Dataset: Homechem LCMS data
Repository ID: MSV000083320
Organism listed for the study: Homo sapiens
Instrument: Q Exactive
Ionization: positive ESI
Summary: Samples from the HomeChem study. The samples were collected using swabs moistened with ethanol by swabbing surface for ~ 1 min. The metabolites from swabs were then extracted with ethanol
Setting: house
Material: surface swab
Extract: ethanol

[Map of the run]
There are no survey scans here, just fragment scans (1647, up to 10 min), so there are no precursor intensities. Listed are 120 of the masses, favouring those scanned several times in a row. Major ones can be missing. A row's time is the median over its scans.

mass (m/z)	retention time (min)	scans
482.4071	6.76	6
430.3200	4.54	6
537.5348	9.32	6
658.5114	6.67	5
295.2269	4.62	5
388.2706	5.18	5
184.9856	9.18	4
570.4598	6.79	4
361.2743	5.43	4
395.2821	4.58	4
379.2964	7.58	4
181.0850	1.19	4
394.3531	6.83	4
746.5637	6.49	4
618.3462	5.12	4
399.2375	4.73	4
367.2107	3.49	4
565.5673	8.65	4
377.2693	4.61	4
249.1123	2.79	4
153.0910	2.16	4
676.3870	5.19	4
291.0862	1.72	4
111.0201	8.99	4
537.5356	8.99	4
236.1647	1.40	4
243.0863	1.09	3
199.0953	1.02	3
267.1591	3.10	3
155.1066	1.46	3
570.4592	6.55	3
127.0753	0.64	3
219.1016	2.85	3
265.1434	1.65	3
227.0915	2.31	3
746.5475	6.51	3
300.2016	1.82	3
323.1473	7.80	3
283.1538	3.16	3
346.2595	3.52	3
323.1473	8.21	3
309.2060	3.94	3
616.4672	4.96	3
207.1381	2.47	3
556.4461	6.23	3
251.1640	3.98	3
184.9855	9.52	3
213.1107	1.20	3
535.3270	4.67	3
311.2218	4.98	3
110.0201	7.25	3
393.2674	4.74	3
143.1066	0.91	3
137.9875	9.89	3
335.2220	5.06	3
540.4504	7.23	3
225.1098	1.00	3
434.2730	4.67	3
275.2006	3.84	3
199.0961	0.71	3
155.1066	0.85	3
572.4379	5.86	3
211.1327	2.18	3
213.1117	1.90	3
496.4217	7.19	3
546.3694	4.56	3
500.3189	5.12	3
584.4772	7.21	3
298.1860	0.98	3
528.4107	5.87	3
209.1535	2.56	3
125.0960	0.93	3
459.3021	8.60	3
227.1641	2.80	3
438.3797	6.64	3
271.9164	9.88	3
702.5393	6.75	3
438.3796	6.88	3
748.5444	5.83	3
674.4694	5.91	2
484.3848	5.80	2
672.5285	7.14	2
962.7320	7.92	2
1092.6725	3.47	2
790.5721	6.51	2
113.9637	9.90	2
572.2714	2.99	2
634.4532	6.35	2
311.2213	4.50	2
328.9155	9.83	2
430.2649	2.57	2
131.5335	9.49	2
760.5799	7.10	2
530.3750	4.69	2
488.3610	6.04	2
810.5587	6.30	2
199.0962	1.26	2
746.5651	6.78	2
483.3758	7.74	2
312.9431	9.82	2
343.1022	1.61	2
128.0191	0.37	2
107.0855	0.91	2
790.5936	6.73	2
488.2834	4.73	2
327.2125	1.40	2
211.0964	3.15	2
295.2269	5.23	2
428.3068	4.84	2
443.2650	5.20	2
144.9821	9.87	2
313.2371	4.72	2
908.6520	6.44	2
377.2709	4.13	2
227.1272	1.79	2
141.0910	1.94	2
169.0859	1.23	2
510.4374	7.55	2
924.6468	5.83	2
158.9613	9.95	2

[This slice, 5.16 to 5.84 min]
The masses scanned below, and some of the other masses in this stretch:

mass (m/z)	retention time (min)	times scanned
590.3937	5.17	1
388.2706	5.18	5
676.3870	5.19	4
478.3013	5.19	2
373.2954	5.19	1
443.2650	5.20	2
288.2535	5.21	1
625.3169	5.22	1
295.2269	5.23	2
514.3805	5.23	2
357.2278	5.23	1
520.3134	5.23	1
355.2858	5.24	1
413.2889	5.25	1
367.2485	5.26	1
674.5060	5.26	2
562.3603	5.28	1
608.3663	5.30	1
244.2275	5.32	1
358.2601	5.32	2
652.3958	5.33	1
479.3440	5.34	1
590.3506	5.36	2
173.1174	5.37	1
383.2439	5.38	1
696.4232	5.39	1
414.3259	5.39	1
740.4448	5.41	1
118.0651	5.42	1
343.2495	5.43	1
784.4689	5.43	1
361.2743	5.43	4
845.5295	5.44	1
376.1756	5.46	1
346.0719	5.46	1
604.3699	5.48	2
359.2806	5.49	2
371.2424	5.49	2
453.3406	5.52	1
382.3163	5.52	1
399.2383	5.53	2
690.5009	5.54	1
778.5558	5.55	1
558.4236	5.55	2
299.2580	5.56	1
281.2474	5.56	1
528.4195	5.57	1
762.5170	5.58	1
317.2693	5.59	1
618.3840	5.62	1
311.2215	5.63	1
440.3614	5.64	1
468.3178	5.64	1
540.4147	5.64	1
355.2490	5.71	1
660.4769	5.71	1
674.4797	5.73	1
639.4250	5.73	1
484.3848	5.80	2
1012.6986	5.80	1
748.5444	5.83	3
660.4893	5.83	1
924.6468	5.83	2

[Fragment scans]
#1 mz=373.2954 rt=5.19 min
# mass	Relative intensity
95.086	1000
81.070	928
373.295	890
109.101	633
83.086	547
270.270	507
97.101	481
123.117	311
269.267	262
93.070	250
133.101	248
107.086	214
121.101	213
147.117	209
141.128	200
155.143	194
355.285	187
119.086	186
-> A weak lead: MG 18:1;O, C21H40O5, [M+H]+.
Fragment ions:
373.295 precursor
355.285 C21H39O4+
155.143 C10H19O+
147.117 C11H15+
141.128 C9H17O+
133.101 C10H13+
123.117 C9H15+
121.101 C9H13+
119.086 C9H11+
109.101 C8H13+
107.086 C8H11+
97.101 C7H13+
95.086 C7H11+
93.070 C7H9+
83.086 C6H11+
81.070 C6H9+

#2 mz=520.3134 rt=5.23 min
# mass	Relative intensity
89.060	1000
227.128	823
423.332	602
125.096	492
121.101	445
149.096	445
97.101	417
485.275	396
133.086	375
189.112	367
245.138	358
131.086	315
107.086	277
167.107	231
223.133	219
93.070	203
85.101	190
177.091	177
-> C25H46NO10+; most likely C25H42O10 as [M+NH4]+. No structure assigned. This scan alone may not settle the call.
Fragment ions:
485.275 C25H41O9+
245.138 C12H21O5+
227.128 C12H19O4+
223.133 C13H19O3+
189.112 C9H17O4+
177.091 C11H13O2+
167.107 C10H15O2+
149.096 C10H13O+
133.086 C6H13O3+
131.086 C10H11+
125.096 C8H13O+
121.101 C9H13+
107.086 C8H11+
97.101 C7H13+
93.070 C7H9+
89.060 C4H9O2+
85.101 C6H13+

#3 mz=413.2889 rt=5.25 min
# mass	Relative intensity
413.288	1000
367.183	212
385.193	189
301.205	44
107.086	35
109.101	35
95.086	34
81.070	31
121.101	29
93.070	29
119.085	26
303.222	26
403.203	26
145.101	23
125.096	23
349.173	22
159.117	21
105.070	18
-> Small ions: 159.117 C12H15+, 145.101 C11H13+, 125.096 C8H13O+, 121.101 C9H13+, 119.085 C9H11+, 109.101 C8H13+, 107.086 C8H11+, 105.070 C8H9+, 95.086 C7H11+, 93.070 C7H9+, 81.070 C6H9+. No confident formula. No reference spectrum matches.

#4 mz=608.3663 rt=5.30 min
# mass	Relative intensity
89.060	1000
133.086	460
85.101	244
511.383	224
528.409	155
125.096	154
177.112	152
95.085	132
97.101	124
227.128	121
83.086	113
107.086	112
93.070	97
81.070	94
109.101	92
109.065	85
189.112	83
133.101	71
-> Mass differences fit SO3 to 528.409. Small ions: 133.101 C10H13+, 133.086 C6H13O3+, 125.096 C8H13O+, 109.101 C8H13+, 109.065 C7H9O+, 107.086 C8H11+, 97.101 C7H13+, 95.085 C7H11+, 93.070 C7H9+, 89.060 C4H9O2+, 85.101 C6H13+, 83.086 C6H11+, 81.070 C6H9+. No confident formula. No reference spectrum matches.

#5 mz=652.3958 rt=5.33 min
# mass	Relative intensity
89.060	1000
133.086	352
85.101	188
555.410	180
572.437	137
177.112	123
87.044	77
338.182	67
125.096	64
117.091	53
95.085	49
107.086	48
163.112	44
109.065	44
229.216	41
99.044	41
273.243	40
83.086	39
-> Small ions: 133.086 C6H13O3+, 125.096 C8H13O+, 117.091 C6H13O2+, 89.060 C4H9O2+, 87.044 C4H7O2+, 85.101 C6H13+. No confident formula. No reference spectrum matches.

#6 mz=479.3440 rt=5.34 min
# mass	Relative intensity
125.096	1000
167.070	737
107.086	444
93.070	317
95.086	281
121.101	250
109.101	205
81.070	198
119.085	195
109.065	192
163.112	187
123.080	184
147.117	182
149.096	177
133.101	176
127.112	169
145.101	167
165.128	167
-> Small ions: 165.128 C11H17O+, 163.112 C11H15O+, 149.096 C10H13O+, 147.117 C11H15+, 145.101 C11H13+, 133.101 C10H13+, 127.112 C8H15O+, 125.096 C8H13O+, 123.080 C8H11O+, 121.101 C9H13+, 119.085 C9H11+, 109.101 C8H13+, 109.065 C7H9O+, 107.086 C8H11+, 95.086 C7H11+, 93.070 C7H9+, 81.070 C6H9+. Candidate ion formulas, none certain: C22H47N4O7+ 0.18. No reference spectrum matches.

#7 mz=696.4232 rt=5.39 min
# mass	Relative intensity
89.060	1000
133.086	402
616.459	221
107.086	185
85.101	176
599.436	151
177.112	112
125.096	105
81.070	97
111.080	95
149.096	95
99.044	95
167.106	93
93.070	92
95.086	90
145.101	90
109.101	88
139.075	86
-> Candidate ion formulas, none certain: C37H63NO9P+ 0.73. The first would be C37H62NO9P as [M+H]+. Assuming C37H63NO9P+: assigned product ions: 616.459 C37H62NO6+, 167.106 C10H15O2+, 149.096 C10H13O+, 145.101 C11H13+, 139.075 C8H11O2+, 125.096 C8H13O+, 111.080 C7H11O+, 109.101 C8H13+, 107.086 C8H11+, 99.044 C5H7O2+, 95.086 C7H11+, 93.070 C7H9+, 85.101 C6H13+, 81.070 C6H9+. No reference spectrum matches.

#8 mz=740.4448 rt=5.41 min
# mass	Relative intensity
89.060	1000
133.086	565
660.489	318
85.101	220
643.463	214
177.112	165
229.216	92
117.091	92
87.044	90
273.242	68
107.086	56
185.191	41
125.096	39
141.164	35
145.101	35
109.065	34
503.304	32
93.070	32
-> Mass differences fit SO3 to 660.489. Small ions: 133.086 C6H13O3+, 117.091 C6H13O2+, 107.086 C8H11+, 89.060 C4H9O2+, 87.044 C4H7O2+, 85.101 C6H13+. No confident formula. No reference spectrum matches.

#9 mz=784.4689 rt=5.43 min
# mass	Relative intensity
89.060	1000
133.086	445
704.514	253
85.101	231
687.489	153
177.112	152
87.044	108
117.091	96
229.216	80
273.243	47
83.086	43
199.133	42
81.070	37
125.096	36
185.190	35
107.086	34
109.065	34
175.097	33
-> Mass differences fit SO3 to 704.514. Small ions: 133.086 C6H13O3+, 117.091 C6H13O2+, 89.060 C4H9O2+, 87.044 C4H7O2+, 85.101 C6H13+. No confident formula. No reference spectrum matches.

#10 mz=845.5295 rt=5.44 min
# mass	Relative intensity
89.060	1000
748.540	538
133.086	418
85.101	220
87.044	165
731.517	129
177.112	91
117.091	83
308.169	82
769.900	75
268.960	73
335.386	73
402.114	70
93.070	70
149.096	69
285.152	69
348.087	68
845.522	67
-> Small ions: 149.096 C10H13O+, 133.086 C6H13O3+, 117.091 C6H13O2+, 93.070 C7H9+, 89.060 C4H9O2+, 87.044 C4H7O2+, 85.101 C6H13+. No confident formula. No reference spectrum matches.

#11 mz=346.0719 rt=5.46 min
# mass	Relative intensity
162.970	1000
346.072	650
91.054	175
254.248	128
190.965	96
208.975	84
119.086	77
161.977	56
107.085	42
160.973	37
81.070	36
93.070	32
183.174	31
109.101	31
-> Small ions: 119.086 C9H11+, 91.054 C7H7+. Candidate ion formulas, none certain: C15H17NNaO5S+ 0.10. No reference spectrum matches.

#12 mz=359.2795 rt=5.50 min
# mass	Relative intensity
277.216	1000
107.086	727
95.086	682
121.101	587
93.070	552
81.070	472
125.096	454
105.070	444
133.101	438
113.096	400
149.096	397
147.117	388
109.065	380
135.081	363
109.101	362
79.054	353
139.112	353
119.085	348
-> C20H39O5+; most likely C20H38O5 as [M+H]+. No structure assigned. This scan alone may not settle the call.
Fragment ions:
277.216 C18H29O2+
149.096 C10H13O+
147.117 C11H15+
139.112 C9H15O+
135.081 C9H11O+
133.101 C10H13+
125.096 C8H13O+
121.101 C9H13+
119.085 C9H11+
113.096 C7H13O+
109.101 C8H13+
109.065 C7H9O+
107.086 C8H11+
105.070 C8H9+
95.086 C7H11+
93.070 C7H9+
81.070 C6H9+
79.054 C6H7+

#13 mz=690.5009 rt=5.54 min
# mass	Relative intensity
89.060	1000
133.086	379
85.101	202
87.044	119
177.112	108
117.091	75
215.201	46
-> [M+NH4]+ of C33H68O13; best candidate, uncertain: CCCCCCCCCOCCOCCOCCOCCOCCOCCOCCOCCOCCOCCOCCOCCO. Likely class: Organooxygen compounds.
Fragment ions:
215.201 C13H27O2+
177.112 C8H17O4+
133.086 C6H13O3+
117.091 C6H13O2+
89.060 C4H9O2+
87.044 C4H7O2+
85.101 C6H13+
Possible structures for C33H68O13 [M+NH4]+ (probability):
CCCCCCCCCOCCOCCOCCOCCOCCOCCOCCOCCOCCOCCOCCOCCO, p=0.52
something else, p=0.48

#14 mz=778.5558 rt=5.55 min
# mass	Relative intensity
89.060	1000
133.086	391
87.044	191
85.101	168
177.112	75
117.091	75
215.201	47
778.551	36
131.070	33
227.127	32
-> Tentatively CCCCCCCCCOCCOCCOCCOCCOCCOCCOCCOCCOCCOCCOCCOCCOCCOCCO or a related isomer (C37H76O15, [M+NH4]+).
Fragment ions:
778.551 precursor
215.201 C13H27O2+
177.112 C8H17O4+
133.086 C6H13O3+
117.091 C6H13O2+
89.060 C4H9O2+
87.044 C4H7O2+
85.101 C6H13+
Possible structures for C37H76O15 [M+NH4]+ (probability):
CCCCCCCCCOCCOCCOCCOCCOCCOCCOCCOCCOCCOCCOCCOCCOCCOCCO, p=0.38
something else, p=0.62

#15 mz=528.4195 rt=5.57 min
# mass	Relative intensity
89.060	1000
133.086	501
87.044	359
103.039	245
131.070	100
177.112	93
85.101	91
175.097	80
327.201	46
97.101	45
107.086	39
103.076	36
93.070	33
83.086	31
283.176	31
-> Small ions: 133.086 C6H13O3+, 131.070 C6H11O3+, 103.039 C4H7O3+, 89.060 C4H9O2+, 87.044 C4H7O2+, 85.101 C6H13+. No confident formula. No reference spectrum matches.

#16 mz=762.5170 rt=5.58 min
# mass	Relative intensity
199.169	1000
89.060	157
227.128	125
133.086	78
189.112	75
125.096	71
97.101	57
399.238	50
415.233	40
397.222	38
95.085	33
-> Small ions: 133.086 C6H13O3+, 125.096 C8H13O+, 97.101 C7H13+, 89.060 C4H9O2+. No confident formula. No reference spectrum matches.

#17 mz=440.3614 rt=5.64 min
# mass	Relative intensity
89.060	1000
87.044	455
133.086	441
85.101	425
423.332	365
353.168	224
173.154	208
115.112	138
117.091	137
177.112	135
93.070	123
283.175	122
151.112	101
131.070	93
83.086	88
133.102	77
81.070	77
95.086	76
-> Small ions: 173.154 C10H21O2+, 151.112 C10H15O+, 133.102 C10H13+, 133.086 C6H13O3+, 131.070 C6H11O3+, 117.091 C6H13O2+, 115.112 C7H15O+, 95.086 C7H11+, 93.070 C7H9+, 89.060 C4H9O2+, 87.044 C4H7O2+, 85.101 C6H13+, 83.086 C6H11+, 81.070 C6H9+. No confident formula. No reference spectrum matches.

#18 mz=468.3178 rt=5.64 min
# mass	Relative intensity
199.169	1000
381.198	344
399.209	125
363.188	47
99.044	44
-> Candidate ion formulas, none certain: C22H46NO9+ 0.08. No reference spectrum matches.

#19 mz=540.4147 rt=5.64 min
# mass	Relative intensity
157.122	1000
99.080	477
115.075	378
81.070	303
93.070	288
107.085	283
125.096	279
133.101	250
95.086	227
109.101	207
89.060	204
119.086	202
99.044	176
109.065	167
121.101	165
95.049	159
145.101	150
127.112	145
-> Small ions: 157.122 C9H17O2+, 145.101 C11H13+, 133.101 C10H13+, 127.112 C8H15O+, 125.096 C8H13O+, 121.101 C9H13+, 119.086 C9H11+, 115.075 C6H11O2+, 109.101 C8H13+, 109.065 C7H9O+, 107.085 C8H11+, 99.080 C6H11O+, 99.044 C5H7O2+, 95.086 C7H11+, 95.049 C6H7O+, 93.070 C7H9+, 89.060 C4H9O2+, 81.070 C6H9+. Candidate ion formulas, none certain: C33H54N3O3+ 0.10. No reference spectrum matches.

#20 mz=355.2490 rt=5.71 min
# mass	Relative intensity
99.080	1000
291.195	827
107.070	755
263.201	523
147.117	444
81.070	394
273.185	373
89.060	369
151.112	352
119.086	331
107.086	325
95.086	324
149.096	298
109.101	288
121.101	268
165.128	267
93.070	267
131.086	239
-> C20H35O5+; most likely C20H34O5 as [M+H]+. No structure assigned.
Fragment ions:
291.195 C18H27O3+
273.185 C18H25O2+
263.201 C17H27O2+
165.128 C11H17O+
151.112 C10H15O+
149.096 C10H13O+
147.117 C11H15+
131.086 C10H11+
121.101 C9H13+
119.086 C9H11+
109.101 C8H13+
107.086 C8H11+
107.070 C4H11O3+
99.080 C6H11O+
95.086 C7H11+
93.070 C7H9+
81.070 C6H9+

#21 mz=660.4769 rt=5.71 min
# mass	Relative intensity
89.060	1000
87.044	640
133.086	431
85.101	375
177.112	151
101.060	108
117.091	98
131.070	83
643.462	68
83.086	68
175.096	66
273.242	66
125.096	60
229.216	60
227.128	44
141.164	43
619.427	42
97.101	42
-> Small ions: 133.086 C6H13O3+, 131.070 C6H11O3+, 125.096 C8H13O+, 117.091 C6H13O2+, 101.060 C5H9O2+, 89.060 C4H9O2+, 87.044 C4H7O2+, 85.101 C6H13+, 83.086 C6H11+. No confident formula. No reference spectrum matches.

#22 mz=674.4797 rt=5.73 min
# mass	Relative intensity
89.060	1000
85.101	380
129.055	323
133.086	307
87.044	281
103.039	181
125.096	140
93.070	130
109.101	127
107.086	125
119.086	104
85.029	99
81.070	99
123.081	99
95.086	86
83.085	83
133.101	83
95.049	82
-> Small ions: 133.101 C10H13+, 133.086 C6H13O3+, 129.055 C6H9O3+, 125.096 C8H13O+, 123.081 C8H11O+, 119.086 C9H11+, 109.101 C8H13+, 107.086 C8H11+, 103.039 C4H7O3+, 95.086 C7H11+, 95.049 C6H7O+, 93.070 C7H9+, 89.060 C4H9O2+, 87.044 C4H7O2+, 85.101 C6H13+, 85.029 C4H5O2+, 83.085 C6H11+, 81.070 C6H9+. No confident formula. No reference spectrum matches.

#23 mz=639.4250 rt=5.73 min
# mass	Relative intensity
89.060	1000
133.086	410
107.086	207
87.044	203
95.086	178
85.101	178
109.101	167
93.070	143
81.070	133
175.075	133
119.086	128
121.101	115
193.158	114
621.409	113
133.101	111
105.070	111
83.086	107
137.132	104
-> Small ions: 137.132 C10H17+, 133.101 C10H13+, 133.086 C6H13O3+, 121.101 C9H13+, 119.086 C9H11+, 109.101 C8H13+, 107.086 C8H11+, 105.070 C8H9+, 95.086 C7H11+, 93.070 C7H9+, 89.060 C4H9O2+, 87.044 C4H7O2+, 85.101 C6H13+, 83.086 C6H11+, 81.070 C6H9+. No confident formula. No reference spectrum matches.

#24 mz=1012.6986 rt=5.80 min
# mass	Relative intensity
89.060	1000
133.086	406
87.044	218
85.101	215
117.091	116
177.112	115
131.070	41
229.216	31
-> C48H102NO20+; most likely C48H98O20 as [M+NH4]+. No structure assigned.
Fragment ions:
177.112 C8H17O4+
133.086 C6H13O3+
131.070 C6H11O3+
117.091 C6H13O2+
89.060 C4H9O2+
87.044 C4H7O2+
85.101 C6H13+
Possible structures for C48H98O20 [M+NH4]+ (probability):
CCCCCCCCCCOCCOCCOCCOCCOCCOCCOCCOCCOCCOCCOCCOCCOCCOCCOCCOCCOCCOCCOCCO, p=0.46
something else, p=0.54

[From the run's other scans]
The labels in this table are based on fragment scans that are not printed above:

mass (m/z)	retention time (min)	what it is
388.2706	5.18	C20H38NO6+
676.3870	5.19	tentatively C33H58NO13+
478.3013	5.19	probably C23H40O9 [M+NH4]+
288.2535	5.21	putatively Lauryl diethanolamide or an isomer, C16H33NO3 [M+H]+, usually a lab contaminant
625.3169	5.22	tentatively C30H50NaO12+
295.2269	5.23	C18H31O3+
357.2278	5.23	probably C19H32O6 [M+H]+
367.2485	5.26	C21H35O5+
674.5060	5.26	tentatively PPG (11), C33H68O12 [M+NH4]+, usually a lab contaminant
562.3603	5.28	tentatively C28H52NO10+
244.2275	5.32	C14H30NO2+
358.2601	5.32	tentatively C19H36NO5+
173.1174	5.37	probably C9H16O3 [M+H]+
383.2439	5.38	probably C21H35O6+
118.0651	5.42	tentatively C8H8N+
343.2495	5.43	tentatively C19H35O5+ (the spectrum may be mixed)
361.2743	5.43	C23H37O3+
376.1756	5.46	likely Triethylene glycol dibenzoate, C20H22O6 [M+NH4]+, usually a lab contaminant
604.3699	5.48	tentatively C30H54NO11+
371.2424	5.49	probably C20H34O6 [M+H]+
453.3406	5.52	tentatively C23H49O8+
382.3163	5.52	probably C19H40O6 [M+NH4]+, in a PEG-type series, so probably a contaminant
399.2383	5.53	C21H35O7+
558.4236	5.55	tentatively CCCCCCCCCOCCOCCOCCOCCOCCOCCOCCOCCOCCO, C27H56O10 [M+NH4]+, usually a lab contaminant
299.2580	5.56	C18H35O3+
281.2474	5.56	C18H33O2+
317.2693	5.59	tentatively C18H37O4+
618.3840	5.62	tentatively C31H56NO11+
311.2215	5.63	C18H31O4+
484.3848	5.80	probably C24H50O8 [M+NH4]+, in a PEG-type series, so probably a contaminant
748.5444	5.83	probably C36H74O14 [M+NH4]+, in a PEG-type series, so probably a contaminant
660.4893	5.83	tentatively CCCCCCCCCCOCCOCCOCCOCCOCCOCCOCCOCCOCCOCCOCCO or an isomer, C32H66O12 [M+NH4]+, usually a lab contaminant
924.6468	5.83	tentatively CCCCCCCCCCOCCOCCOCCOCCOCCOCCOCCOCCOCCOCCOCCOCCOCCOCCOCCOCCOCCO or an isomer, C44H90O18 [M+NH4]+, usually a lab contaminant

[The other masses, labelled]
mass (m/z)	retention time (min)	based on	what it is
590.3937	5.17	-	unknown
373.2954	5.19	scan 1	tentatively MG 18:1;O, C21H40O5 [M+H]+
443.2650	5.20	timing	probably [M+H-H2O]+ of the molecule that gives 478.3013 (C23H40O9)
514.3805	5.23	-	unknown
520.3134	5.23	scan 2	probably C25H42O10 [M+NH4]+
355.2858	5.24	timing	probably [M+H-H2O]+ of the molecule that gives 373.2954 (tentatively MG 18:1;O)
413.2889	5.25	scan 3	unknown
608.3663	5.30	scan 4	unknown
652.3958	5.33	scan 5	unknown
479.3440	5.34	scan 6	unknown
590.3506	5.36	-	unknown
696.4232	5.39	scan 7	unknown
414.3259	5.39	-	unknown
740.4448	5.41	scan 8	unknown
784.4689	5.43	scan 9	unknown
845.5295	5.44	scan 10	unknown
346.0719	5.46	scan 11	unknown
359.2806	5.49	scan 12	probably C20H38O5 [M+H]+
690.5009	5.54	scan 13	tentatively CCCCCCCCCOCCOCCOCCOCCOCCOCCOCCOCCOCCOCCOCCOCCO, C33H68O13 [M+NH4]+, usually a lab contaminant
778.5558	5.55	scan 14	tentatively CCCCCCCCCOCCOCCOCCOCCOCCOCCOCCOCCOCCOCCOCCOCCOCCOCCO or an isomer, C37H76O15 [M+NH4]+, usually a lab contaminant
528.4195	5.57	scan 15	unknown
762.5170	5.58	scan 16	unknown
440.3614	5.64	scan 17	unknown
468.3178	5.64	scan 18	unknown
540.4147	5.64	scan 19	unknown
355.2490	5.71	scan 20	probably C20H34O5 [M+H]+
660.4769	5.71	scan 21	unknown
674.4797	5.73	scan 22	unknown
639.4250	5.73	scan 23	unknown
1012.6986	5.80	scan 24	probably C48H98O20 [M+NH4]+

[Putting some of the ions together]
- At 5.19 min, 2 masses probably come from one molecule, C23H40O9: 478.3013 [M+NH4]+ and 443.2650 [M+H-H2O]+.
- At 5.19 min, 2 masses probably come from one molecule, tentatively MG 18:1;O (C21H40O5): 373.2954 [M+H]+ and 355.2858 [M+H-H2O]+.